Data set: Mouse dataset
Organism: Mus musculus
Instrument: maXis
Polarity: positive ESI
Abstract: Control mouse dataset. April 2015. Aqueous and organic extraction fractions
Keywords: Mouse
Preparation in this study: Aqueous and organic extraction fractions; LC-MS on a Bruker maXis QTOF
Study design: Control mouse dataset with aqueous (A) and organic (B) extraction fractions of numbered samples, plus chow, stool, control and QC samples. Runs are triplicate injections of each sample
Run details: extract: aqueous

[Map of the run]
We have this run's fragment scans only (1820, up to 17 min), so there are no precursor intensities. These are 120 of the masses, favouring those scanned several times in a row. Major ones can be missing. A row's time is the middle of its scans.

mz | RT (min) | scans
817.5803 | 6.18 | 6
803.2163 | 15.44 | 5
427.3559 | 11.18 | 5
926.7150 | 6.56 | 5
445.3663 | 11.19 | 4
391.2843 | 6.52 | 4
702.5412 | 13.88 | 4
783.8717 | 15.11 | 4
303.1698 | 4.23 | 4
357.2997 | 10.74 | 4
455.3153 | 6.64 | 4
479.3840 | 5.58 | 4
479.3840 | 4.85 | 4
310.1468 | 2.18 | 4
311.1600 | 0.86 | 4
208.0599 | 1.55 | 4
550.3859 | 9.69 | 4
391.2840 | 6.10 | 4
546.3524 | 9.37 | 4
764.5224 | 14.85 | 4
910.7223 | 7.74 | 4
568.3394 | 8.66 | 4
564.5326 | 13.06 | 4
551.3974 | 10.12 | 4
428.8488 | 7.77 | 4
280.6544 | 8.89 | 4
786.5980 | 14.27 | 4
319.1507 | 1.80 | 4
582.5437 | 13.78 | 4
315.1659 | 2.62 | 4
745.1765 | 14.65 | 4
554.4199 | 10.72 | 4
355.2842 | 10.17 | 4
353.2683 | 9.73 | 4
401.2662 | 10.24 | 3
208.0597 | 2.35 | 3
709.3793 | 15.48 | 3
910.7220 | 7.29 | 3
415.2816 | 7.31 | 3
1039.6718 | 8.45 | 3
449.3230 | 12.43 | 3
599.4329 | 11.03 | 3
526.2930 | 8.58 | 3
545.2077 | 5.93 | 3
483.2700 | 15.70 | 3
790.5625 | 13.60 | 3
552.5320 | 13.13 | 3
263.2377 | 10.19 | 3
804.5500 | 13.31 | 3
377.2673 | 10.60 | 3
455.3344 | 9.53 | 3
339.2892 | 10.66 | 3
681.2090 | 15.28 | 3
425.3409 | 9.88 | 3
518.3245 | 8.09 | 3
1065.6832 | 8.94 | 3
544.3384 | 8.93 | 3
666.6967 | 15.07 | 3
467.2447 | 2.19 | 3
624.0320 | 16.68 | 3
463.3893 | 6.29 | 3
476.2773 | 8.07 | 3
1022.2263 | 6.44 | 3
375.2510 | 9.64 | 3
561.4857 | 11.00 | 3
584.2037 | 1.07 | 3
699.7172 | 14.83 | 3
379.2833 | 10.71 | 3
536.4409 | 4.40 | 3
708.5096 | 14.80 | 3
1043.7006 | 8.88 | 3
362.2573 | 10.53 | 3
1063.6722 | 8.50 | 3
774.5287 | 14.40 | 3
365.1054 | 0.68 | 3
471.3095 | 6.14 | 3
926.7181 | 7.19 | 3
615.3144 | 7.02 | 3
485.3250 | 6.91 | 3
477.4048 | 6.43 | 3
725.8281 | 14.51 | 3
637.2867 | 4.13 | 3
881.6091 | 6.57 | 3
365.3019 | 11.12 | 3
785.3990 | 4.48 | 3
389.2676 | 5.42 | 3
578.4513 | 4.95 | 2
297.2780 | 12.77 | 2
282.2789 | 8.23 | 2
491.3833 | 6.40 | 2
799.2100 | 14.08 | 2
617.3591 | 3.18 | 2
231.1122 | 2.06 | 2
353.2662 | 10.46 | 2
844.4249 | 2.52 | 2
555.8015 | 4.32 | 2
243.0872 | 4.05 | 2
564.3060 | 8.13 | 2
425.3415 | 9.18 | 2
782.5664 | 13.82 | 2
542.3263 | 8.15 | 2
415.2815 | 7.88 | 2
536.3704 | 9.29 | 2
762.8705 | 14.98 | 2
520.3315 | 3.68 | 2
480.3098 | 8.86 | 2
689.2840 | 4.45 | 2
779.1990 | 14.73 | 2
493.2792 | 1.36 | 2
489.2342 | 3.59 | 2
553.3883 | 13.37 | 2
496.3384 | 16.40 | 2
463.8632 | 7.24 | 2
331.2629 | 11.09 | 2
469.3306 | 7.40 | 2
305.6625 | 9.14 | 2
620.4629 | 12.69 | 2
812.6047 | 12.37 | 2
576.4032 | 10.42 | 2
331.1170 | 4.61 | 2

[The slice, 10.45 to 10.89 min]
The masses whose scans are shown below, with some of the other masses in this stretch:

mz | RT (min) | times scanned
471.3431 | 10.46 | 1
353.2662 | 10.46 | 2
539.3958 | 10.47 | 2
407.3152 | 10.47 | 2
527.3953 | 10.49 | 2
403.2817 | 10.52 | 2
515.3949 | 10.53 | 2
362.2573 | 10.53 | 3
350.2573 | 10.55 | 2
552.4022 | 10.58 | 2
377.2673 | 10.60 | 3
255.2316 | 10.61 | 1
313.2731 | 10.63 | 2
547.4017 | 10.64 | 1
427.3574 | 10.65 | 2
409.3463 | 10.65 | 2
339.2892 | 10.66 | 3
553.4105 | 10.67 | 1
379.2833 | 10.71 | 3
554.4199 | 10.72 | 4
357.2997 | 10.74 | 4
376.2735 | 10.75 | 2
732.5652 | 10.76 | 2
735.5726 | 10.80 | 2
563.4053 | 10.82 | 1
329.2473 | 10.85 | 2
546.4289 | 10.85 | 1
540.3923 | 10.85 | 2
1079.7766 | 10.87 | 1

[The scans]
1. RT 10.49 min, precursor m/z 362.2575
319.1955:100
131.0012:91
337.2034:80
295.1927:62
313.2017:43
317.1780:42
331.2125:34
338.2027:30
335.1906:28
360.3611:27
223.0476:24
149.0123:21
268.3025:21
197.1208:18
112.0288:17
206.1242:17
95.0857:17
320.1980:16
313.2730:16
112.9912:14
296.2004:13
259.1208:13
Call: Low-mass fragments fit 95.0857 C7H11+.

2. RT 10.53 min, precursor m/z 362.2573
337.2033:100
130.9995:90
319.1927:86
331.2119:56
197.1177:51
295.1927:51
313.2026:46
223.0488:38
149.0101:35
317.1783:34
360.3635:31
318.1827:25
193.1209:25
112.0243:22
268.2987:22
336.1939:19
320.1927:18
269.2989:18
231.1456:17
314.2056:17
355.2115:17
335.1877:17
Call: No annotation.

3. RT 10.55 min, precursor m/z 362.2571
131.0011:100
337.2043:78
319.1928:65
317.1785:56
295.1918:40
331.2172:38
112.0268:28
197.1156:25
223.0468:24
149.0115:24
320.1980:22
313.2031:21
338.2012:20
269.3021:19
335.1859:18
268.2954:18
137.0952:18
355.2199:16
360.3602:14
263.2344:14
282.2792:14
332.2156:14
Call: No annotation.

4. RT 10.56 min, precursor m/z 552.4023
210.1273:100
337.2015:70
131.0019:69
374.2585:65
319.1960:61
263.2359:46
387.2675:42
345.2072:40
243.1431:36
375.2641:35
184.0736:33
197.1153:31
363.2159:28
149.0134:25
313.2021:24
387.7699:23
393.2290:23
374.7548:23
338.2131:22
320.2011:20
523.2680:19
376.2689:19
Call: Composition C28H59NO7P+; not identified further. This scan alone may not settle the call.

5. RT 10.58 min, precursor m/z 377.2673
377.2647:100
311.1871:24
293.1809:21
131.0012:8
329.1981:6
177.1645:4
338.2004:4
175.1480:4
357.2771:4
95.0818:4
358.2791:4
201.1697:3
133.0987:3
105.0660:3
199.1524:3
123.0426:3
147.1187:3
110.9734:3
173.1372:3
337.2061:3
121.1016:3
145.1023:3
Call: Low-mass fragments fit 121.1016 C9H13+.

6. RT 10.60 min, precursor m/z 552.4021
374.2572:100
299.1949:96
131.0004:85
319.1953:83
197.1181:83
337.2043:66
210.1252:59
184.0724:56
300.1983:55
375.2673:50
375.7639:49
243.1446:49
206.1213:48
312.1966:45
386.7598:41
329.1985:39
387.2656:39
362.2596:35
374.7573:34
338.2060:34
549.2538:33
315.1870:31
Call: lysophosphatidylcholine; LPC 20:0; C28H58NO7P; [M+H]+. Branching and the place of the chain on the backbone are not determined.
Assigned peaks:
184.0724 = C5H15NO4P+
197.1181 = C14H15N+•
210.1252 = C8H21NO3P+
338.2060 = C15H33NO5P+

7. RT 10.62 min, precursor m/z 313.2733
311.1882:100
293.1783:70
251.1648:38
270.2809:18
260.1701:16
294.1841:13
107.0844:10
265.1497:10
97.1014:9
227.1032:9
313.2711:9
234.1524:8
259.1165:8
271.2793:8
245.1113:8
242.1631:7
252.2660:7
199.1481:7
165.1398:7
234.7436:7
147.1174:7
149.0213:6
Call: Ion formula probably C19H37O3+. Some main peaks are unassigned, so the spectrum may be mixed.

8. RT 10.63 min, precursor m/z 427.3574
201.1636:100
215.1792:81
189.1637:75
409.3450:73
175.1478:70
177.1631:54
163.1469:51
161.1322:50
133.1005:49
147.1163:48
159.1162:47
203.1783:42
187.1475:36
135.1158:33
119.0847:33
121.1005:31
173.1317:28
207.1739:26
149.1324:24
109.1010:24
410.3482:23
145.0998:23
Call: Composition C29H47O2+; not identified further. Confidence 1.00.
Assigned peaks:
109.1010 = C8H13+
119.0847 = C9H11+
121.1005 = C9H13+
133.1005 = C10H13+
135.1158 = C10H15+
145.0998 = C11H13+
147.1163 = C11H15+
149.1324 = C11H17+
159.1162 = C12H15+
161.1322 = C12H17+
163.1469 = C12H19+
173.1317 = C13H17+
175.1478 = C13H19+
177.1631 = C13H21+
187.1475 = C14H19+
189.1637 = C14H21+
201.1636 = C15H21+
203.1783 = C15H23+
207.1739 = C14H23O+
215.1792 = C16H23+
409.3450 = C29H45O+ (loss of H2O)

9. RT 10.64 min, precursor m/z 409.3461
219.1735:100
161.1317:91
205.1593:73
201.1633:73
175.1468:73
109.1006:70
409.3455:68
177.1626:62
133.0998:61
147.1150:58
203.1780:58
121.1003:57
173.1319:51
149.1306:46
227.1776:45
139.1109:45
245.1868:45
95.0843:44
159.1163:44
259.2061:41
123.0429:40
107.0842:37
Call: Composition C29H45O+; not identified further. Confidence 0.97.
Assigned peaks:
95.0843 = C7H11+
107.0842 = C8H11+
109.1006 = C8H13+
121.1003 = C9H13+
133.0998 = C10H13+
139.1109 = C9H15O+
159.1163 = C12H15+
161.1317 = C12H17+
173.1319 = C13H17+
175.1468 = C13H19+
177.1626 = C13H21+
201.1633 = C15H21+
203.1780 = C15H23+
219.1735 = C15H23O+
227.1776 = C17H23+
259.2061 = C18H27O+
409.3455 = C29H45O+ (precursor)

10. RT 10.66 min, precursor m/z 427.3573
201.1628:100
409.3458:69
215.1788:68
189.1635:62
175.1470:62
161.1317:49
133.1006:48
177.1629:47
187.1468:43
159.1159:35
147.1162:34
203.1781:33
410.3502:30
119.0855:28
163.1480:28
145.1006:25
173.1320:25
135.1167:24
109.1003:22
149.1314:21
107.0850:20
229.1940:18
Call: Composition C29H47O2+; not identified further. Confidence 1.00.
Assigned peaks:
107.0850 = C8H11+
109.1003 = C8H13+
119.0855 = C9H11+
133.1006 = C10H13+
135.1167 = C10H15+
145.1006 = C11H13+
147.1162 = C11H15+
149.1314 = C11H17+
159.1159 = C12H15+
161.1317 = C12H17+
163.1480 = C12H19+
173.1320 = C13H17+
175.1470 = C13H19+
177.1629 = C13H21+
187.1468 = C14H19+
189.1635 = C14H21+
201.1628 = C15H21+
203.1781 = C15H23+
215.1788 = C16H23+
229.1940 = C17H25+
409.3458 = C29H45O+ (loss of H2O)

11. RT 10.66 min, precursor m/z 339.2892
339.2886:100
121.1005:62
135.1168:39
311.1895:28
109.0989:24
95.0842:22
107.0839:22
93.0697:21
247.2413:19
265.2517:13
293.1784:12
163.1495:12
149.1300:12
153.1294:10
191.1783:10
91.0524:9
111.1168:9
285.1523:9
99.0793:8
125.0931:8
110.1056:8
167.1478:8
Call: Composition C21H39O3+; not identified further.

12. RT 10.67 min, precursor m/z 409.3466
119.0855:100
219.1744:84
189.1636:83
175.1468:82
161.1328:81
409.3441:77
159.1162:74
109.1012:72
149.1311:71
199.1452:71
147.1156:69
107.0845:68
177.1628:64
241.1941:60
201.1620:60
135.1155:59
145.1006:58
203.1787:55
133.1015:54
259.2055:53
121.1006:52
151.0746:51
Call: Composition C29H45O+; not identified further. Confidence 0.97.
Assigned peaks:
107.0845 = C8H11+
109.1012 = C8H13+
119.0855 = C9H11+
121.1006 = C9H13+
133.1015 = C10H13+
135.1155 = C10H15+
145.1006 = C11H13+
147.1156 = C11H15+
149.1311 = C11H17+
159.1162 = C12H15+
161.1328 = C12H17+
175.1468 = C13H19+
177.1628 = C13H21+
189.1636 = C14H21+
201.1620 = C15H21+
203.1787 = C15H23+
219.1744 = C15H23O+
241.1941 = C18H25+
259.2055 = C18H27O+
409.3441 = C29H45O+ (precursor)

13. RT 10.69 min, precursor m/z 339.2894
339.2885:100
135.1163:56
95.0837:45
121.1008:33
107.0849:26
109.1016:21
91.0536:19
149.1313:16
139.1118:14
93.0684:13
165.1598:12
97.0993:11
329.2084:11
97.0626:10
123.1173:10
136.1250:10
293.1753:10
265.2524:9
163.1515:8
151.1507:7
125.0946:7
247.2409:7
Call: C21H39O3+; most likely C21H40O4 as [M+H-H2O]+. No structure assigned. Confidence 0.85.
Assigned peaks:
91.0536 = C7H7+
107.0849 = C8H11+
109.1016 = C8H13+
121.1008 = C9H13+
123.1173 = C9H15+
125.0946 = C8H13O+
135.1163 = C10H15+
139.1118 = C9H15O+
149.1313 = C11H17+
247.2409 = C18H31+ (loss of C3H8O3)
265.2524 = C18H33O+ (loss of C3H6O2)
339.2885 = C21H39O3+ (precursor)

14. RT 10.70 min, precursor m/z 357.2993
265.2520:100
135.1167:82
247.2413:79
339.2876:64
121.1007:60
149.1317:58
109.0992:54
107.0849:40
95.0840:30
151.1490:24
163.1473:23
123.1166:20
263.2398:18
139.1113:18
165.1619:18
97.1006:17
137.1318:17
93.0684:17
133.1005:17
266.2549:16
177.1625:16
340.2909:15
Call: Elutes with scan 13, and together they fit one molecule, C21H40O4, as [M+H-H2O]+ there and [M+H]+ here. Tentative: MG 18:1 (C21H40O4, [M+H]+). Belongs to monoacylglycerol.
Assigned peaks:
97.1006 = C7H13+
107.0849 = C8H11+
121.1007 = C9H13+
123.1166 = C9H15+
135.1167 = C10H15+
137.1318 = C10H17+
139.1113 = C9H15O+
149.1317 = C11H17+
163.1473 = C12H19+
177.1625 = C13H21+
247.2413 = C18H31+
265.2520 = C18H33O+ (loss of C3H8O3)
339.2876 = C21H39O3+ (loss of H2O)

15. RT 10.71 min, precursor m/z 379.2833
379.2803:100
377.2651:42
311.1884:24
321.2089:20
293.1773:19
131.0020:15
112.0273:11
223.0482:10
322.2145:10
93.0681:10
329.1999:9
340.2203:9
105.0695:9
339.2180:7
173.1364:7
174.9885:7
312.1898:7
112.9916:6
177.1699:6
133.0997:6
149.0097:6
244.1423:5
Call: Comes out with scan 14, and the two masses fit one molecule, C21H40O4, as [M+H]+ there and [M+Na]+ here. So this ion is probably C21H40NaO4+.

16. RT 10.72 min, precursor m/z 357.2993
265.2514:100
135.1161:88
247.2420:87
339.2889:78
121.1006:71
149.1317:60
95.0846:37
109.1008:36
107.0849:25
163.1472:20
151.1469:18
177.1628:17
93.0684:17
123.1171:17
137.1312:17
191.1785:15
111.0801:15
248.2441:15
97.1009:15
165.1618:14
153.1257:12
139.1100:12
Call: Elutes with scan 13, and together they fit one molecule, C21H40O4, as [M+H-H2O]+ there and [M+H]+ here. C21H40O4, [M+H]+: MG 18:1 or an isomer (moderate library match). Double-bond position and branching are not determined. Compound class: monoacylglycerol.
Assigned peaks:
95.0846 = C7H11+
97.1009 = C7H13+
107.0849 = C8H11+
109.1008 = C8H13+
111.0801 = C7H11O+
121.1006 = C9H13+
123.1171 = C9H15+
135.1161 = C10H15+
137.1312 = C10H17+
149.1317 = C11H17+
151.1469 = C11H19+
163.1472 = C12H19+
177.1628 = C13H21+
191.1785 = C14H23+
247.2420 = C18H31+
265.2514 = C18H33O+ (loss of C3H8O3)
339.2889 = C21H39O3+ (loss of H2O)

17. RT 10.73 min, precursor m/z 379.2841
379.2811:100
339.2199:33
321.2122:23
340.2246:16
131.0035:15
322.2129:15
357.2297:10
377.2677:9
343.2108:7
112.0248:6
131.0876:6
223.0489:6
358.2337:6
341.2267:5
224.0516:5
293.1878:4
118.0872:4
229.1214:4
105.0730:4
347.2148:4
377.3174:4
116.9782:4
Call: Elutes with scan 14, and together they fit one molecule, C21H40O4, as [M+H]+ there and [M+Na]+ here. That would make the ion C21H40NaO4+.

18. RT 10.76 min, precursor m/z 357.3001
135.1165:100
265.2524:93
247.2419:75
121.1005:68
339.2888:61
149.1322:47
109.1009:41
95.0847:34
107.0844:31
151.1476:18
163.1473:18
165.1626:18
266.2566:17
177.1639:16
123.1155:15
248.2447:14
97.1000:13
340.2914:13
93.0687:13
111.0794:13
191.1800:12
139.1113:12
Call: Elutes with scan 13, and together they fit one molecule, C21H40O4, as [M+H-H2O]+ there and [M+H]+ here. Level 3: C21H40O4 | [M+H]+ | MG 18:1 or isomer. The chain is known only by its carbons and double bonds. (monoacylglycerol).
Assigned peaks:
93.0687 = C7H9+
95.0847 = C7H11+
97.1000 = C7H13+
107.0844 = C8H11+
109.1009 = C8H13+
111.0794 = C7H11O+
121.1005 = C9H13+
123.1155 = C9H15+
135.1165 = C10H15+
139.1113 = C9H15O+
149.1322 = C11H17+
151.1476 = C11H19+
163.1473 = C12H19+
165.1626 = C12H21+
177.1639 = C13H21+
247.2419 = C18H31+
265.2524 = C18H33O+ (loss of C3H8O3)
339.2888 = C21H39O3+ (loss of H2O)

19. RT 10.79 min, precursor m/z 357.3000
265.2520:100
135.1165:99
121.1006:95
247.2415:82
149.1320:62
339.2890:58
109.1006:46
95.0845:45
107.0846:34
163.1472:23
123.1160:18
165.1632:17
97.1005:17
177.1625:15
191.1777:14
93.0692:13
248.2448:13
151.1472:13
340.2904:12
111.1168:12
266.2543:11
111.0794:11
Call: Elutes with scan 13, and the two masses fit one molecule, C21H40O4, as [M+H-H2O]+ there and [M+H]+ here. Tentative: MG 18:1 (C21H40O4, [M+H]+). The chain is known only by its carbons and double bonds. (monoacylglycerol).
Assigned peaks:
93.0692 = C7H9+
95.0845 = C7H11+
97.1005 = C7H13+
107.0846 = C8H11+
109.1006 = C8H13+
111.0794 = C7H11O+
111.1168 = C8H15+
121.1006 = C9H13+
123.1160 = C9H15+
135.1165 = C10H15+
149.1320 = C11H17+
151.1472 = C11H19+
163.1472 = C12H19+
165.1632 = C12H21+
177.1625 = C13H21+
191.1777 = C14H23+
247.2415 = C18H31+
265.2520 = C18H33O+ (loss of C3H8O3)
339.2890 = C21H39O3+ (loss of H2O)

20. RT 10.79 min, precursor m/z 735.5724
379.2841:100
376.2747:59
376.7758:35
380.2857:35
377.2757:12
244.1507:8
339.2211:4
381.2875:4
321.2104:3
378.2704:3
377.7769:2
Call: Elutes with scan 14, and the two masses fit one molecule, C21H40O4, as [M+H]+ there and [2M+Na]+ here. So this ion is probably C42H80NaO8+.
Assigned peaks:
376.2747 = C27H36O+•
379.2841 = C23H39O4+

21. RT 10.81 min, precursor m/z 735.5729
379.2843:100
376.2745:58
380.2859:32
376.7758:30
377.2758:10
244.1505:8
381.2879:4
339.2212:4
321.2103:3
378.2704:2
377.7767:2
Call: Elutes with scan 14, and together they fit one molecule, C21H40O4, as [M+H]+ there and [2M+Na]+ here. The ion is then C42H80NaO8+.
Assigned peaks:
376.2745 = C27H36O+•
379.2843 = C23H39O4+

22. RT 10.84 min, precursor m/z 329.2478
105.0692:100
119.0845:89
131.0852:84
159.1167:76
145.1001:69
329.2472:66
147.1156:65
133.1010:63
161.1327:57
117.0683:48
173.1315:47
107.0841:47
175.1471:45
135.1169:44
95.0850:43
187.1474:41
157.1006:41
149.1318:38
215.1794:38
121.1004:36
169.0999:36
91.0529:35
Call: Composition C22H33O2+; not identified further. Confidence 1.00. Class: Fatty Acyls.
Assigned peaks:
91.0529 = C7H7+
95.0850 = C7H11+
105.0692 = C8H9+
119.0845 = C9H11+
121.1004 = C9H13+
131.0852 = C10H11+
133.1010 = C10H13+
135.1169 = C10H15+
145.1001 = C11H13+
147.1156 = C11H15+
149.1318 = C11H17+
157.1006 = C12H13+
159.1167 = C12H15+
161.1327 = C12H17+
169.0999 = C13H13+
173.1315 = C13H17+
175.1471 = C13H19+
187.1474 = C14H19+
215.1794 = C16H23+
329.2472 = C22H33O2+ (precursor)

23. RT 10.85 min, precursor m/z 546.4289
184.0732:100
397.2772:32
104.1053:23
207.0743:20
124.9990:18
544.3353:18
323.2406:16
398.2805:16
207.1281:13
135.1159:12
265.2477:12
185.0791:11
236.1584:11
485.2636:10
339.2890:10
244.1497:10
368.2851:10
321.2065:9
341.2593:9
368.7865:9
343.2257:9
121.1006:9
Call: Low-mass fragments fit 135.1159 C10H15+, 121.1006 C9H13+.

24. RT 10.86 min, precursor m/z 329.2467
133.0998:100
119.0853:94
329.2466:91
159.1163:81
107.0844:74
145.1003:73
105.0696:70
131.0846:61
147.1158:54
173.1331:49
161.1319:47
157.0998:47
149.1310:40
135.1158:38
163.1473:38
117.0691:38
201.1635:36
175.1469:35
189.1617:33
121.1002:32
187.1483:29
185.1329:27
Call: [M+H]+ of C22H32O2. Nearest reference: FA 22:6; the fit is partial. Class: fatty acid.
Assigned peaks:
105.0696 = C8H9+
107.0844 = C8H11+
117.0691 = C9H9+
119.0853 = C9H11+
121.1002 = C9H13+
131.0846 = C10H11+
133.0998 = C10H13+
135.1158 = C10H15+
145.1003 = C11H13+
147.1158 = C11H15+
149.1310 = C11H17+
157.0998 = C12H13+
159.1163 = C12H15+
161.1319 = C12H17+
163.1473 = C12H19+
175.1469 = C13H19+
187.1483 = C14H19+
201.1635 = C15H21+
329.2466 = C22H33O2+ (precursor)

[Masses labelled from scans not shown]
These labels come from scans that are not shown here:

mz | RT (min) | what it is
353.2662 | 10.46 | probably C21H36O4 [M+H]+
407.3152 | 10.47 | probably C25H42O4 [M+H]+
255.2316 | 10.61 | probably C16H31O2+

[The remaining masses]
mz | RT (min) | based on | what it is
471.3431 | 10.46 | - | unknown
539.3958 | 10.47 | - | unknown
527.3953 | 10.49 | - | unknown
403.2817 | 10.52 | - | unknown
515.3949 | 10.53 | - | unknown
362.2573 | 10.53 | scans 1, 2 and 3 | unknown
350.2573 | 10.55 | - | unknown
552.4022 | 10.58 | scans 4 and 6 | LPC 20:0, C28H58NO7P [M+H]+
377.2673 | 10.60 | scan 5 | unknown
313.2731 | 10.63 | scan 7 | tentatively C19H37O3+ (the spectrum may be mixed)
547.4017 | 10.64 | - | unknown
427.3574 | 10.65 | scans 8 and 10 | C29H47O2+
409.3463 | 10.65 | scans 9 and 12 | C29H45O+
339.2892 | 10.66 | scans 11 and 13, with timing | probably [M+H-H2O]+ of the molecule that gives 357.2997 (tentatively MG 18:1 or an isomer)
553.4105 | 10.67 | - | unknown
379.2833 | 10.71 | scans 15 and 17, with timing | probably [M+Na]+ of the molecule that gives 357.2997 (tentatively MG 18:1 or an isomer)
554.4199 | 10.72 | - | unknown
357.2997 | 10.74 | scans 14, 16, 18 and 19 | tentatively MG 18:1 or an isomer, C21H40O4 [M+H]+
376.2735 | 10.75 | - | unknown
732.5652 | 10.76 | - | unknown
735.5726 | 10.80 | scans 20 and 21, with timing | probably [2M+Na]+ of the molecule that gives 357.2997 (tentatively MG 18:1 or an isomer)
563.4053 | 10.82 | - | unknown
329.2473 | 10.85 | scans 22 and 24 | tentatively FA 22:6 or an isomer, C22H32O2 [M+H]+
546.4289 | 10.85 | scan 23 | unknown
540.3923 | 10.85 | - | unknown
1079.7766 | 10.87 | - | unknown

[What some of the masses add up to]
- At 10.74 min, 4 masses probably come from one molecule, tentatively MG 18:1 or an isomer (C21H40O4): 357.2997 [M+H]+, 379.2833 [M+Na]+, 339.2892 [M+H-H2O]+ and 735.5726 [2M+Na]+.